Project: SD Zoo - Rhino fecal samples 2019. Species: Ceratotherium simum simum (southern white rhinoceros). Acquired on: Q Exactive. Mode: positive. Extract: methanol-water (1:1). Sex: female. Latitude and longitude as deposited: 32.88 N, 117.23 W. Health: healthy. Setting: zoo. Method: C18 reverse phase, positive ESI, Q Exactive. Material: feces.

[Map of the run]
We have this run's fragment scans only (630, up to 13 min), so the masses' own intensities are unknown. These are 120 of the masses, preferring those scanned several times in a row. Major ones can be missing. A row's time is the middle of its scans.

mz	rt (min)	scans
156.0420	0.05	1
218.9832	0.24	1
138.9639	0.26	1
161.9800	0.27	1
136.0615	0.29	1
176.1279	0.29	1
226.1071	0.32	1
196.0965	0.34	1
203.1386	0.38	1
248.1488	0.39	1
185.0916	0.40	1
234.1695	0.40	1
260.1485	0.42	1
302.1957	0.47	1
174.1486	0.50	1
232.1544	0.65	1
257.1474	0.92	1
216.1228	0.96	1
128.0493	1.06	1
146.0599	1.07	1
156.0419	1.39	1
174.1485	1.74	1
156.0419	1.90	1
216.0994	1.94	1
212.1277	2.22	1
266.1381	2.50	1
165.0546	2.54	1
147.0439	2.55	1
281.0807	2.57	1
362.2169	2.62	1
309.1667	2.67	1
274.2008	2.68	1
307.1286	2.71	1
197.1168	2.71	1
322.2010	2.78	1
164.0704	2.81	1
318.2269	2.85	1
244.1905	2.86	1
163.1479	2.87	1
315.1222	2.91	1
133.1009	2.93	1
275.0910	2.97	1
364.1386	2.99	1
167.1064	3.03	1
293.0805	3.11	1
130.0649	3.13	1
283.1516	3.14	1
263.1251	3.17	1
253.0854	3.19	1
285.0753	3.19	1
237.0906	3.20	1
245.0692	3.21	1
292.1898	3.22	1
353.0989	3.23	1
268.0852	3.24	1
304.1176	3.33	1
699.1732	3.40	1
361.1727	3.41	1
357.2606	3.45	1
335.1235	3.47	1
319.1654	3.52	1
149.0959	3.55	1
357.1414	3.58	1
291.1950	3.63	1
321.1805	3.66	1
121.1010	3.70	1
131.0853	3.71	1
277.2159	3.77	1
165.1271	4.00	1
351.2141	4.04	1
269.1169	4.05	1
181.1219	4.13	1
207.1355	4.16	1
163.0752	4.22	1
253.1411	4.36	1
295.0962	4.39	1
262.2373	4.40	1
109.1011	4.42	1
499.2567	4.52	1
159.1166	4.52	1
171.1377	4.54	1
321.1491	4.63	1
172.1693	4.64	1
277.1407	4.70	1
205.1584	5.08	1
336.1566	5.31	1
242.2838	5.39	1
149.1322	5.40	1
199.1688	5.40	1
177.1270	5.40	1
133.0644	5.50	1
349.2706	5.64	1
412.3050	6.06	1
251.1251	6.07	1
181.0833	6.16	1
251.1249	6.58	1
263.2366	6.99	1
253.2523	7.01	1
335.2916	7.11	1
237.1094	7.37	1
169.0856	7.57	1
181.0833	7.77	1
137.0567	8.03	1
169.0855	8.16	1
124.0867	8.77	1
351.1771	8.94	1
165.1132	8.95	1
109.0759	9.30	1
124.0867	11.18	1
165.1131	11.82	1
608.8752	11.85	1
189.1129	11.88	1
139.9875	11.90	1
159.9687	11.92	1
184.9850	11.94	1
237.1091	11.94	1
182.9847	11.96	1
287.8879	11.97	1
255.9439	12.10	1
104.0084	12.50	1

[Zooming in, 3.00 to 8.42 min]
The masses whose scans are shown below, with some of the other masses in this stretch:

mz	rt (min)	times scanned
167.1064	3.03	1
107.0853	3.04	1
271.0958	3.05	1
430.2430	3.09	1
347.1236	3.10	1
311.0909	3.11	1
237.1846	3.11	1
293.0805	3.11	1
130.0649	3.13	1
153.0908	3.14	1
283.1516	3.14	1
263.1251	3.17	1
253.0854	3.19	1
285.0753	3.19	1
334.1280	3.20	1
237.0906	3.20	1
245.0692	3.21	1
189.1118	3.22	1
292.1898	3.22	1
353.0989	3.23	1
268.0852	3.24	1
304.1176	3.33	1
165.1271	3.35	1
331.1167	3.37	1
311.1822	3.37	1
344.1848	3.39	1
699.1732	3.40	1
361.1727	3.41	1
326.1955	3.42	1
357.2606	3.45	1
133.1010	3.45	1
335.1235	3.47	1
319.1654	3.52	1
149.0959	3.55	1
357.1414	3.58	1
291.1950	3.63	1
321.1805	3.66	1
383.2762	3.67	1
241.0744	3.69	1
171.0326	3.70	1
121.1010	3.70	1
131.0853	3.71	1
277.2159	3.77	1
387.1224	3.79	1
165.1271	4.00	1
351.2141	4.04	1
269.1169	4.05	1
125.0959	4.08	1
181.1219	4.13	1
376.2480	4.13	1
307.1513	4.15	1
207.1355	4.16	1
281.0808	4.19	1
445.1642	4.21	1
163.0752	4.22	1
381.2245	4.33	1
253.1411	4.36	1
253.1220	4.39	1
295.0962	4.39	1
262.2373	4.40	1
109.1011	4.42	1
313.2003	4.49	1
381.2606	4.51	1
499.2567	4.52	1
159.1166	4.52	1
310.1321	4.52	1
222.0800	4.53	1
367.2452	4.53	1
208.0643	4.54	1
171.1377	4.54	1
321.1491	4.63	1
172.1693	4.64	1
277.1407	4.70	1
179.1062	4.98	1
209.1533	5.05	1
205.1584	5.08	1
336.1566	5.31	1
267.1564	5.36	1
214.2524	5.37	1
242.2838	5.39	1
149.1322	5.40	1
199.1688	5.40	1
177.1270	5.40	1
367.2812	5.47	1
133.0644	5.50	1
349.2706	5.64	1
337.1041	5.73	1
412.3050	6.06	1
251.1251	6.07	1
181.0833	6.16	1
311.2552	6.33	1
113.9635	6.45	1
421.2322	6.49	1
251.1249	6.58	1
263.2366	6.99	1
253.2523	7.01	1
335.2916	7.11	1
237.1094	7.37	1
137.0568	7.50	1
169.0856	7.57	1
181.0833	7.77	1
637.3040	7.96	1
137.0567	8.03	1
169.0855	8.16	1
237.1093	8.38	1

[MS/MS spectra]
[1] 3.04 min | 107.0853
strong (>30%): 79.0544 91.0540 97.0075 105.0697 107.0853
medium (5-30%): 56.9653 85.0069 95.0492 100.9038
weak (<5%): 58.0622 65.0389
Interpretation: Ion formula C8H11+; adduct and structure open.
Assigned peaks: 65.0389 C5H5+ loss of C3H6; 79.0544 C6H7+ loss of C2H4; 91.0540 C7H7+ loss of CH4; 107.0853 C8H11+ precursor
Chance of each structure for C8H12O [M+H-H2O]+: 2,5-dimethylcyclohexa-2,4-dien-1-ol, CC1=CC=C(C)C(O)C1: 0.07; 1,5-dimethylcyclohexa-2,4-dien-1-ol, CC1=CC=CC(C)(O)C1: 0.06; 1,4-dimethylcyclohexa-2,4-dien-1-ol, CC1=CCC(C)(O)C=C1: 0.05; not listed: 0.82

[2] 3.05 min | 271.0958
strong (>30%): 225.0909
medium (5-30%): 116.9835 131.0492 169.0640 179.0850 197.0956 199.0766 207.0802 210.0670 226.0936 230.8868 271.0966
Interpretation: Ion C16H15O4+, likely [M+H]+ of C16H14O4; structure open.
Assigned peaks: 131.0492 C9H7O+; 169.0640 C12H9O+; 179.0850 C14H11+ loss of C2H4O4; 197.0956 C14H13O+ loss of C2H2O3; 207.0802 C15H11O+ loss of CH2O2 + H2O; 210.0670 C14H10O2+•; 225.0909 C15H13O2+ loss of CH2O2; 271.0966 C16H15O4+ precursor
Chance of each structure for C16H14O4 [M+H]+: 2-(6-hydroxy-9H-xanthen-3-yl)propanoic acid, CC(C(=O)O)c1ccc2c(c1)Oc1cc(O)ccc1C2: 0.15; O=C(O)Cc1cc(O)cc(C=Cc2ccc(O)cc2)c1: 0.08; 2-[3-(3-hydroxybenzoyl)phenyl]propanoic acid, CC(C(=O)O)c1cccc(C(=O)c2cccc(O)c2)c1: 0.03; not listed: 0.74

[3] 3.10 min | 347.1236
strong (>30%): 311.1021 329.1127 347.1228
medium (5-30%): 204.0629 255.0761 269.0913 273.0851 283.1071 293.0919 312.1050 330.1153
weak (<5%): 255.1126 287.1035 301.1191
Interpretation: Ion C17H19N2O6+, likely [M+H]+ of C17H18N2O6; structure open.
Assigned peaks: 255.0761 C14H11N2O3+ loss of C3H8O3; 269.0913 C15H13N2O3+ loss of C2H6O3; 283.1071 C16H15N2O3+ loss of CH2O2 + H2O; 293.0919 C17H13N2O3+ loss of 3 H2O; 311.1021 C17H15N2O4+ loss of 2 H2O; 329.1127 C17H17N2O5+ loss of H2O; 347.1228 C17H19N2O6+ precursor
Chance of each structure for C17H18N2O6 [M+H]+: O=Cc1cc(CCC(=O)O)c(Cc2[nH]c(C=O)cc2CCC(=O)O)[nH]1: 0.21; not listed: 0.79

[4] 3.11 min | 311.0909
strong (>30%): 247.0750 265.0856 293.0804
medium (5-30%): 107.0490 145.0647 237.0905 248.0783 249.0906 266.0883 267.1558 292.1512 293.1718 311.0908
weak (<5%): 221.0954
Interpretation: Ion C18H15O5+, likely [M+H]+ of C18H14O5; structure open.
Assigned peaks: 107.0490 C7H7O+; 145.0647 C10H9O+; 221.0954 C16H13O+ loss of C2H2O4; 237.0905 C16H13O2+ loss of C2H2O3; 247.0750 C17H11O2+ loss of CH2O2 + H2O; 249.0906 C17H13O2+ loss of CH2O3; 265.0856 C17H13O3+ loss of CH2O2; 293.0804 C18H13O4+ loss of H2O; 311.0908 C18H15O5+ precursor

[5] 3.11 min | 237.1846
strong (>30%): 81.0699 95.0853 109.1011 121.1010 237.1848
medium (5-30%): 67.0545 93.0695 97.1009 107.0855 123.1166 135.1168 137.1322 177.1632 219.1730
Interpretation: Ion C15H25O2+, likely [M+H]+ of C15H24O2; structure open.
Assigned peaks: 67.0545 C5H7+; 81.0699 C6H9+; 93.0695 C7H9+; 95.0853 C7H11+; 97.1009 C7H13+; 107.0855 C8H11+; 109.1011 C8H13+; 121.1010 C9H13+; 123.1166 C9H15+; 135.1168 C10H15+; 137.1322 C10H17+; 177.1632 C13H21+ loss of C2H4O2; 237.1848 C15H25O2+ precursor

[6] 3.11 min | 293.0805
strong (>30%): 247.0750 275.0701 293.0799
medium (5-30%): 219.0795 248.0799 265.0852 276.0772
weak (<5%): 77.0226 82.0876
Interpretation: Comes out with scan 4, and together they fit one molecule, C18H14O5, as [M+H]+ there and [M+H-H2O]+ here. That would make the ion C18H13O4+.
Assigned peaks: 77.0226 C2H5O3+; 219.0795 C16H11O+ loss of C2H2O3; 247.0750 C17H11O2+ loss of CH2O2; 265.0852 C17H13O3+ loss of CO; 275.0701 C18H11O3+ loss of H2O; 276.0772 C18H12O3+•; 293.0799 C18H13O4+ precursor

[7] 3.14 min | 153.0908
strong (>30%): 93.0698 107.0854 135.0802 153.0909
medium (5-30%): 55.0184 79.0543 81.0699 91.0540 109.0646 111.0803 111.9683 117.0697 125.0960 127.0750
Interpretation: Ion formula C9H13O2+; adduct and structure open.
Assigned peaks: 55.0184 C3H3O+ loss of C6H10O; 79.0543 C6H7+ loss of C3H6O2; 81.0699 C6H9+ loss of C3H4O2; 91.0540 C7H7+ loss of C2H6O2; 93.0698 C7H9+ loss of C2H4O2; 107.0854 C8H11+ loss of CH2O2; 109.0646 C7H9O+ loss of C2H4O; 111.0803 C7H11O+ loss of C2H2O; 117.0697 C9H9+ loss of 2 H2O; 125.0960 C8H13O+ loss of CO; 127.0750 C7H11O2+ loss of C2H2; 135.0802 C9H11O+ loss of H2O; 153.0909 C9H13O2+ precursor

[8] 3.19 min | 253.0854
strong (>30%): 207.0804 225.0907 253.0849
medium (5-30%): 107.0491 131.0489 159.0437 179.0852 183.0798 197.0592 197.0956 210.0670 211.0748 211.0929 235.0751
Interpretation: Ion formula C16H13O3+; adduct and structure open.
Assigned peaks: 107.0491 C7H7O+; 131.0489 C9H7O+; 159.0437 C10H7O2+ loss of C6H6O; 179.0852 C14H11+ loss of C2H2O3; 183.0798 C13H11O+ loss of C3H2O2; 197.0592 C13H9O2+ loss of C3H4O; 197.0956 C14H13O+ loss of C2O2; 207.0804 C15H11O+ loss of CH2O2; 210.0670 C14H10O2+•; 211.0748 C14H11O2+ loss of C2H2O; 225.0907 C15H13O2+ loss of CO; 235.0751 C16H11O2+ loss of H2O; 253.0849 C16H13O3+ precursor

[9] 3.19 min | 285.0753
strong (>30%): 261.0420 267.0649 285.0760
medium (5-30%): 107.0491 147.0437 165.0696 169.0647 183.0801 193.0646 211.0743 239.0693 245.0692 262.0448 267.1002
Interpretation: Ion formula C16H13O5+; adduct and structure open.
Assigned peaks: 107.0491 C7H7O+; 147.0437 C9H7O2+; 165.0696 C13H9+; 169.0647 C12H9O+; 183.0801 C13H11O+; 193.0646 C14H9O+ loss of C2H4O4; 211.0743 C14H11O2+ loss of C2H2O3; 239.0693 C15H11O3+ loss of CH2O2; 267.0649 C16H11O4+ loss of H2O; 285.0760 C16H13O5+ precursor
Chance of each structure for C16H12O5 [M+H]+: brazilein, O=C1C=C2CC3(O)COc4cc(O)ccc4C3=C2C=C1O: 0.15; not listed: 0.85

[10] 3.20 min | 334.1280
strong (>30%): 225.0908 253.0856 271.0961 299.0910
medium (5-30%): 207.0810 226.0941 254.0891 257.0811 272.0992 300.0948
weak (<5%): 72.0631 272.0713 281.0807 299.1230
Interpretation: Ion formula C17H20NO6+; adduct and structure open.
Assigned peaks: 207.0810 C15H11O+; 225.0908 C15H13O2+; 253.0856 C16H13O3+; 257.0811 C15H13O4+ loss of C2H7NO2; 271.0961 C16H15O4+ loss of CH5NO2; 281.0807 C17H13O4+ loss of 2 H2O + NH3; 299.0910 C17H15O5+ loss of H2O + NH3

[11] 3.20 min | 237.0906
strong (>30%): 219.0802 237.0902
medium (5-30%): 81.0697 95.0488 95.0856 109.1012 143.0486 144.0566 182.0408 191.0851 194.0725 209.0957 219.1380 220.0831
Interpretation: Ion formula C16H13O2+; adduct and structure open. Class: Naphthalenes.
Assigned peaks: 95.0488 C6H7O+; 143.0486 C10H7O+ loss of C6H6O; 144.0566 C10H8O+•; 191.0851 C15H11+ loss of CH2O2; 209.0957 C15H13O+ loss of CO; 219.0802 C16H11O+ loss of H2O; 237.0902 C16H13O2+ precursor

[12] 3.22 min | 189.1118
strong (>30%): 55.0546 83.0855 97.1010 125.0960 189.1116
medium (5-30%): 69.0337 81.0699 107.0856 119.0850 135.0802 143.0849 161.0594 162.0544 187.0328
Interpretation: Ion C9H17O4+, likely [M+H]+ of C9H16O4; structure open. Class: Fatty Acyls.
Assigned peaks: 55.0546 C4H7+; 69.0337 C4H5O+; 81.0699 C6H9+; 83.0855 C6H11+; 97.1010 C7H13+ loss of C2H4O4; 107.0856 C8H11+; 125.0960 C8H13O+ loss of CH2O2 + H2O; 135.0802 C9H11O+ loss of 3 H2O; 189.1116 C9H17O4+ precursor
Chance of each structure for C9H16O4 [M+H]+: Azelaic acid, O=C(O)CCCCCCCC(=O)O: 0.49; 3-ethylheptanedioic acid, CCC(CCCC(=O)O)CC(=O)O: 0.03; 3,4-dimethylheptanedioic acid, CC(CCC(=O)O)C(C)CC(=O)O: 0.03; not listed: 0.45

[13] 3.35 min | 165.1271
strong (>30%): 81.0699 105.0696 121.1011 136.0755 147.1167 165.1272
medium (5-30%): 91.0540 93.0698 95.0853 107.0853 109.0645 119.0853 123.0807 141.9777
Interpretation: Precursor ion composition C11H17O+; no structure assigned.
Assigned peaks: 81.0699 C6H9+ loss of C5H8O; 91.0540 C7H7+ loss of C4H10O; 93.0698 C7H9+ loss of C4H8O; 95.0853 C7H11+ loss of C4H6O; 105.0696 C8H9+ loss of C3H8O; 107.0853 C8H11+ loss of C3H6O; 109.0645 C7H9O+ loss of C4H8; 119.0853 C9H11+ loss of C2H6O; 121.1011 C9H13+ loss of C2H4O; 123.0807 C8H11O+ loss of C3H6; 147.1167 C11H15+ loss of H2O; 165.1272 C11H17O+ precursor

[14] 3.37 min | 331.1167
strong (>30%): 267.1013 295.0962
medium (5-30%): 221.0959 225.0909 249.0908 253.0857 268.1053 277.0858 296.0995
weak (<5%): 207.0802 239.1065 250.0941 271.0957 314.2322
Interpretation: Ion C18H19O6+, likely [M+H]+ of C18H18O6; structure open.
Assigned peaks: 207.0802 C15H11O+; 221.0959 C16H13O+; 225.0909 C15H13O2+; 249.0908 C17H13O2+; 253.0857 C16H13O3+ loss of C2H6O3; 267.1013 C17H15O3+ loss of CH2O2 + H2O; 271.0957 C16H15O4+ loss of C2H4O2; 277.0858 C18H13O3+ loss of 3 H2O; 295.0962 C18H15O4+ loss of 2 H2O
Chance of each structure for C18H18O6 [M+H]+: O=C(O)CCc1ccc(O)c(-c2cc(CCC(=O)O)ccc2O)c1: 0.26; O=C(O)CCc1ccc(Oc2cc(CCC(=O)O)ccc2O)cc1: 0.08; not listed: 0.66

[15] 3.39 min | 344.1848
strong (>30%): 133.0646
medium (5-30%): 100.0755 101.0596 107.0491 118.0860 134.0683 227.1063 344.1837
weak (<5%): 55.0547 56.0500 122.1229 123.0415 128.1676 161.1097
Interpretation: Ion formula C20H26NO4+; adduct and structure open.
Assigned peaks: 100.0755 C5H10NO+; 101.0596 C5H9O2+; 107.0491 C7H7O+; 118.0860 C5H12NO2+; 133.0646 C9H9O+; 227.1063 C15H15O2+; 344.1837 C20H26NO4+ precursor

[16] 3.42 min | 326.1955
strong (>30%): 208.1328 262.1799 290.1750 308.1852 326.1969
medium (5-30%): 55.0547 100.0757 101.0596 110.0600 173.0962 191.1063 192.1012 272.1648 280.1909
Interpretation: Ion formula C17H28NO5+; adduct and structure open.
Assigned peaks: 55.0547 C4H7+; 100.0757 C5H10NO+; 101.0596 C5H9O2+; 110.0600 C6H8NO+; 173.0962 C12H13O+; 191.1063 C12H15O2+; 192.1012 C11H14NO2+; 208.1328 C12H18NO2+; 262.1799 C16H24NO2+ loss of CH2O2 + H2O; 272.1648 C17H22NO2+ loss of 3 H2O; 280.1909 C16H26NO3+ loss of CH2O2; 290.1750 C17H24NO3+ loss of 2 H2O; 308.1852 C17H26NO4+ loss of H2O; 326.1969 C17H28NO5+ precursor

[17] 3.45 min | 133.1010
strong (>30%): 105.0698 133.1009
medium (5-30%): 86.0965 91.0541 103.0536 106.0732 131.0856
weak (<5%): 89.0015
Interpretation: Ion formula C10H13+; adduct and structure open.
Assigned peaks: 91.0541 C7H7+ loss of C3H6; 103.0536 C8H7+ loss of C2H6; 105.0698 C8H9+ loss of C2H4; 133.1009 C10H13+ precursor

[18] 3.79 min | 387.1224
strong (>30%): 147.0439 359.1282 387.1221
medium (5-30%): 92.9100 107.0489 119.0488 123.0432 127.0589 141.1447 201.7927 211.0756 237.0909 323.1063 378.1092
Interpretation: Ion formula probably C24H19O5+.
Assigned peaks: 107.0489 C7H7O+; 119.0488 C8H7O+; 123.0432 C7H7O2+; 147.0439 C9H7O2+; 211.0756 C14H11O2+; 237.0909 C16H13O2+; 323.1063 C23H15O2+ loss of CH2O2 + H2O; 359.1282 C23H19O4+ loss of CO; 387.1221 C24H19O5+ precursor

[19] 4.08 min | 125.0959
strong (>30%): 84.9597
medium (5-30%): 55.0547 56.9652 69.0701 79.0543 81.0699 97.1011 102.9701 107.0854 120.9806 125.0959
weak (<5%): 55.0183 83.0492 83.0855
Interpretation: Ion C8H13O+, likely [M+H]+ of C8H12O; structure open. Much of the strong signal is not assigned to this ion.

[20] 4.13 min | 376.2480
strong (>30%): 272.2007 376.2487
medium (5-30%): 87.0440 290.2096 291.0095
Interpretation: Ion formula probably C22H34NO4+.
Assigned peaks: 87.0440 C4H7O2+; 272.2007 C18H26NO+; 376.2487 C22H34NO4+ precursor

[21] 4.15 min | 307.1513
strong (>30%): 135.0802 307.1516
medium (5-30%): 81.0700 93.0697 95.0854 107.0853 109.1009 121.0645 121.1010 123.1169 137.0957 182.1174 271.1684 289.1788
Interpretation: Ion C15H24NaO5+, likely [M+Na]+ of C15H24O5; structure open.
Assigned peaks: 81.0700 C6H9+; 93.0697 C7H9+; 95.0854 C7H11+; 107.0853 C8H11+; 109.1009 C8H13+; 121.0645 C8H9O+; 121.1010 C9H13+; 123.1169 C9H15+; 135.0802 C9H11O+; 137.0957 C9H13O+; 307.1516 C15H24NaO5+ precursor

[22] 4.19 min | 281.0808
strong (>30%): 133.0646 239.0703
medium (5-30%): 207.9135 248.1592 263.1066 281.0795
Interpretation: Ion formula C17H13O4+; adduct and structure open. A better scan would help confirm this.
Assigned peaks: 133.0646 C9H9O+; 239.0703 C15H11O3+ loss of C2H2O; 281.0795 C17H13O4+ precursor

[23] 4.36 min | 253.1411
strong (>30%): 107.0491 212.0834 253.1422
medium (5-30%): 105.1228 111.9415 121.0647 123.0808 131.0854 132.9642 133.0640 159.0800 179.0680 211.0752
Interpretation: Ion formula probably C12H22NaO4+. A better scan would help confirm this.
Assigned peaks: 107.0491 C7H7O+; 121.0647 C8H9O+; 123.0808 C8H11O+; 131.0854 C10H11+; 133.0640 C9H9O+; 179.0680 C8H12NaO3+ loss of C4H10O; 253.1422 C12H22NaO4+ precursor

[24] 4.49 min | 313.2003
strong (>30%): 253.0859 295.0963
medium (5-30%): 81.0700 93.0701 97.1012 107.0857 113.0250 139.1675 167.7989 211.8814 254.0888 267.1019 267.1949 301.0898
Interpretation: Neutral losses: CH2O2 to 267.1949. Small ions: 107.0857 C8H11+, 97.1012 C7H13+, 93.0701 C7H9+, 81.0700 C6H9+. No formula scored well. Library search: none.

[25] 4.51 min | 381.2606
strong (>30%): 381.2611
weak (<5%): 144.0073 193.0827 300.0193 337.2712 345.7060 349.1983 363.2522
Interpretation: Ion formula probably C20H38NaO5+. A better scan would help confirm this.

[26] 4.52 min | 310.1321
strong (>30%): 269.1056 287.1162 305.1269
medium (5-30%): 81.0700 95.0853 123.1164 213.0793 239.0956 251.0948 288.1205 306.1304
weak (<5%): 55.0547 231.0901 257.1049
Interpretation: Small ions: 123.1164 C9H15+, 95.0853 C7H11+, 81.0700 C6H9+. No formula scored well. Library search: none.

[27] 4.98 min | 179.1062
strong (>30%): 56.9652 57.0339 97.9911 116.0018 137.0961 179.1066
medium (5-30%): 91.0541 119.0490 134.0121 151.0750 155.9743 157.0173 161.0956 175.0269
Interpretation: Ion C11H15O2+, likely [M+H]+ of C11H14O2; structure open.

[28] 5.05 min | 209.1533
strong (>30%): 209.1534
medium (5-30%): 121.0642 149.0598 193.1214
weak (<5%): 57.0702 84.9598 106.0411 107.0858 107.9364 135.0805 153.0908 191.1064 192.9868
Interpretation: Ion C13H21O2+, likely [M+H]+ of C13H20O2; structure open.
Assigned peaks: 57.0702 C4H9+; 106.0411 C7H6O+•; 107.0858 C8H11+; 121.0642 C8H9O+ loss of C5H12O; 135.0805 C9H11O+ loss of C4H10O; 153.0908 C9H13O2+ loss of C4H8; 193.1214 C12H17O2+ loss of CH4; 209.1534 C13H21O2+ precursor

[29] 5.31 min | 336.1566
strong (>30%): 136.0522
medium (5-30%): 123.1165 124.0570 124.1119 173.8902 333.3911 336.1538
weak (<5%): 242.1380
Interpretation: Ion formula probably C15H27ClNO5+.
Assigned peaks: 123.1165 C9H15+; 124.1119 C8H14N+; 136.0522 C5H11ClNO+; 242.1380 C12H20NO4+ loss of C3H7ClO; 336.1538 C15H27ClNO5+ precursor
Chance of each structure for C15H26ClNO5 [M+H]+: CC1(C)CC(OC(=O)CCC(=O)O)CC(C)(C)N1OCCCl (in silico): 0.15; not listed: 0.85

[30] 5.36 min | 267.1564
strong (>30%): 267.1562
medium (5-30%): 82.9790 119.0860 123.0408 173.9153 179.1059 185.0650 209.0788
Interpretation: Ion formula probably C13H24NaO4+. A better scan would help confirm this.
Assigned peaks: 119.0860 C9H11+; 123.0408 C5H8NaO2+; 179.1059 C11H15O2+; 209.0788 C9H14NaO4+ loss of C4H10; 267.1562 C13H24NaO4+ precursor
Chance of each structure for C13H24O4 [M+Na]+: 5-(2-methylpropanoyloxy)pentyl 2-methylpropanoate, CC(C)C(=O)OCCCCCOC(=O)C(C)C: 0.10; CC(C)C(=O)OCC(C)(C)COC(=O)C(C)C: 0.05; (3-butanoyloxy-2,2-dimethylpropyl) butanoate, CCCC(=O)OCC(C)(C)COC(=O)CCC: 0.03; not listed: 0.82

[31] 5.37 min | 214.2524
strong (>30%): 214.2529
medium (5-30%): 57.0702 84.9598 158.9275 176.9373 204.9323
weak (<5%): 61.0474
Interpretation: Ion formula probably C14H32N+.

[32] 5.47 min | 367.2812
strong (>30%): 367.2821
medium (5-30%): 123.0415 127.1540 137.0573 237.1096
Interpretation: Ion formula probably C20H40NaO4+. A better scan would help confirm this.
Assigned peaks: 123.0415 C5H8NaO2+; 137.0573 C6H10NaO2+; 367.2821 C20H40NaO4+ precursor

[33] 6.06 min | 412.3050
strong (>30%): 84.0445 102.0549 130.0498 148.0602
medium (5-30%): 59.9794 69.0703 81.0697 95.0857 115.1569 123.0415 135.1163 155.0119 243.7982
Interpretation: A weak lead: FA 18:1 amide of glutamic acid, C23H41NO5, [M+H]+.
Assigned peaks: 69.0703 C5H9+; 81.0697 C6H9+; 84.0445 C4H6NO+; 95.0857 C7H11+; 102.0549 C4H8NO2+; 130.0498 C5H8NO3+; 135.1163 C10H15+; 148.0602 C5H10NO4+

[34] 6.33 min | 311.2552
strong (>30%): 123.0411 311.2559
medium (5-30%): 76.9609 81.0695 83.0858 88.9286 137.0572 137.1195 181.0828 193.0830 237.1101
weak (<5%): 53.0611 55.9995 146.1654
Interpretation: Small ions: 146.1654 C7H20N3+, 83.0858 C6H11+, 81.0695 C6H9+. No formula scored well. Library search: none.

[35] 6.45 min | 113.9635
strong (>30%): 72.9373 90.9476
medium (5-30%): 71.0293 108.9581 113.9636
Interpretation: Probably not a sample metabolite as such: iron adduct ion, FeC2H4NO+.

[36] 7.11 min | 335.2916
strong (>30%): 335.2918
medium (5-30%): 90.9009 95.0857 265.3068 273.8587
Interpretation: Ion formula probably C20H40NaO2+.

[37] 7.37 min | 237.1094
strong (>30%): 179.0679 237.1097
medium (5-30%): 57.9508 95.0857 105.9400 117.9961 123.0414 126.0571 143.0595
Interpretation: Ion formula probably C11H18NaO4+.
Assigned peaks: 95.0857 C7H11+; 123.0414 C5H8NaO2+; 179.0679 C8H12NaO3+ loss of C3H6O; 237.1097 C11H18NaO4+ precursor
Chance of each structure for C11H18O4 [M+Na]+: diethyl 2-[(E)-but-2-en-2-yl]propanedioate, CC=C(C)C(C(=O)OCC)C(=O)OCC: 0.12; not listed: 0.88

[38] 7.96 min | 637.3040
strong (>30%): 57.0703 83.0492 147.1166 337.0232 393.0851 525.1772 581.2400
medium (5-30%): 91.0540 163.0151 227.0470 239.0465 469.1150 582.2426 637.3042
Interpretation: Ion formula probably C33H51O8P2+.
Assigned peaks: 57.0703 C4H9+; 83.0492 C5H7O+; 91.0540 C7H7+; 147.1166 C11H15+; 163.0151 C5H8O4P+; 227.0470 C10H12O4P+; 239.0465 C11H12O4P+; 337.0232 C11H15O8P2+; 393.0851 C15H23O8P2+; 637.3042 C33H51O8P2+ precursor
Chance of each structure for C33H50O8P2 [M+H]+: CC(C)(C)c1ccc(OP2(=O)OCC3(CO2)COP(=O)(Oc2ccc(C(C)(C)C)cc2C(C)(C)C)OC3)c(C(C)(C)C)c1: 0.49; not listed: 0.51

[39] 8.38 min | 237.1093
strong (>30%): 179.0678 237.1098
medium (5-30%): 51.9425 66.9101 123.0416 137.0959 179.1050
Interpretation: Ion C11H18NaO4+, likely [M+Na]+ of C11H18O4; structure open.
Assigned peaks: 123.0416 C5H8NaO2+; 137.0959 C9H13O+; 179.0678 C8H12NaO3+ loss of C3H6O; 179.1050 C9H16NaO2+ loss of C2H2O2; 237.1098 C11H18NaO4+ precursor

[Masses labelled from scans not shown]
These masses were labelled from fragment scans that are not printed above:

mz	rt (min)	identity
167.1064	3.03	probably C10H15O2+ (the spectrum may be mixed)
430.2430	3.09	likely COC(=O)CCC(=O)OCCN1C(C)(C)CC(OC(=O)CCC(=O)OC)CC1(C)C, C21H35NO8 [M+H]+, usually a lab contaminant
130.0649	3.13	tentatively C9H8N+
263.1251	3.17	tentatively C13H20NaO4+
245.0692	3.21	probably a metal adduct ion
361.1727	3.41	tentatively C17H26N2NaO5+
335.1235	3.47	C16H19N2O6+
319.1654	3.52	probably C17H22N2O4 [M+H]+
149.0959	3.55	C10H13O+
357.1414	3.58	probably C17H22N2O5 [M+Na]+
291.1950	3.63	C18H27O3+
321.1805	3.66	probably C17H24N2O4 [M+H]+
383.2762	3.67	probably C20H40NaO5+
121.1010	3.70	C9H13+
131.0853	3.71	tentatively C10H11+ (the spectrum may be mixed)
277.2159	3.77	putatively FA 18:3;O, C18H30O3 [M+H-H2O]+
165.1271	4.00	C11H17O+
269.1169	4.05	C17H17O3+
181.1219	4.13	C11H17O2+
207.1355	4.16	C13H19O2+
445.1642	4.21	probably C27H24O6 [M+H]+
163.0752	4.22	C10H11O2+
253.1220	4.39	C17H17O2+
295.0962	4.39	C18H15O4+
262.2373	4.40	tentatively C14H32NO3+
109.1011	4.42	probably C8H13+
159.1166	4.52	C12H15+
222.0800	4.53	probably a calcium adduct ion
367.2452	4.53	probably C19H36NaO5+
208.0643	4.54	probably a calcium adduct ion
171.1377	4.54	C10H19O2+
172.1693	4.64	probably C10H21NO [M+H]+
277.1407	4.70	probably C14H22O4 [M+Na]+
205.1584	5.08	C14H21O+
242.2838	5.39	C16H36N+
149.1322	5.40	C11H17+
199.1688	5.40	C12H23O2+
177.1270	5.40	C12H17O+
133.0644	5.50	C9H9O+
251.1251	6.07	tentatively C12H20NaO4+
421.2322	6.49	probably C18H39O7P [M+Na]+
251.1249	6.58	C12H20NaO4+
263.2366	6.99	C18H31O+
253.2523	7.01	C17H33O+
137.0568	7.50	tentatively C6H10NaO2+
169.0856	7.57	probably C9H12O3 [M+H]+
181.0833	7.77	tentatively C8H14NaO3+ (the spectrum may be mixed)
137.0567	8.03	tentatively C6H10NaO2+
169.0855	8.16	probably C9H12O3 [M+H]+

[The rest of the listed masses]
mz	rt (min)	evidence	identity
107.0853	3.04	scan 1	C8H11+
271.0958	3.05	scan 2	probably C16H14O4 [M+H]+
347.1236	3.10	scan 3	probably C17H18N2O6 [M+H]+
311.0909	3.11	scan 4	probably C18H14O5 [M+H]+
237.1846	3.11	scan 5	probably C15H24O2 [M+H]+
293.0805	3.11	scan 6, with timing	probably [M+H-H2O]+ of the molecule that gives 311.0909 (C18H14O5)
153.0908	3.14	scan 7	C9H13O2+
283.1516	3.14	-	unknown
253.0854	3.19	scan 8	C16H13O3+
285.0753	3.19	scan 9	C16H13O5+
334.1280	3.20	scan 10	C17H20NO6+
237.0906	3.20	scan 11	C16H13O2+
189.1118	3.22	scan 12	probably C9H16O4 [M+H]+
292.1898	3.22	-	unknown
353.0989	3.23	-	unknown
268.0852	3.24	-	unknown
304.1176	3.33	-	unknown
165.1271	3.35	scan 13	C11H17O+
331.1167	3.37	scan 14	probably C18H18O6 [M+H]+
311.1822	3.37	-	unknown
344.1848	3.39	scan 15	C20H26NO4+
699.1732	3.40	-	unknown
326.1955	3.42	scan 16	C17H28NO5+
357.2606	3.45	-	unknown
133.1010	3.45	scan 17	C10H13+
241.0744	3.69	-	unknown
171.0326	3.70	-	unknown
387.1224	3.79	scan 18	tentatively C24H19O5+
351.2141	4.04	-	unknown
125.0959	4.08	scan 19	probably C8H12O [M+H]+ (the spectrum may be mixed)
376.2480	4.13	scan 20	tentatively C22H34NO4+
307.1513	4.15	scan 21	probably C15H24O5 [M+Na]+
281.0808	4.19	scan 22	probably C17H13O4+
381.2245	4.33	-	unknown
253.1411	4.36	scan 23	tentatively C12H22NaO4+
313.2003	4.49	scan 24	unknown
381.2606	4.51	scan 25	tentatively C20H38NaO5+
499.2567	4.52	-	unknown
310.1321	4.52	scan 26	unknown
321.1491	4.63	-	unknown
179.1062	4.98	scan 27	probably C11H14O2 [M+H]+
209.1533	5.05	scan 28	probably C13H20O2 [M+H]+
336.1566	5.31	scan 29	tentatively C15H27ClNO5+
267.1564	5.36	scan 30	tentatively C13H24NaO4+
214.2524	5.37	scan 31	tentatively C14H32N+
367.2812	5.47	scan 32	tentatively C20H40NaO4+
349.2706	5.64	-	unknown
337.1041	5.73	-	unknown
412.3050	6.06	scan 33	tentatively FA 18:1 amide of glutamic acid, C23H41NO5 [M+H]+
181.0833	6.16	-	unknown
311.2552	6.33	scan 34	unknown
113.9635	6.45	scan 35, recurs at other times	probably an iron adduct ion (perhaps background, or a peak's tail)
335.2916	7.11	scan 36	tentatively C20H40NaO2+
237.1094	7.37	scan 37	tentatively C11H18NaO4+
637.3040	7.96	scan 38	tentatively C33H51O8P2+
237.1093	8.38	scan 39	probably C11H18O4 [M+Na]+

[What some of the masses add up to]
- At 3.11 min, 2 masses probably come from one molecule, C18H14O5: 311.0909 [M+H]+ and 293.0805 [M+H-H2O]+.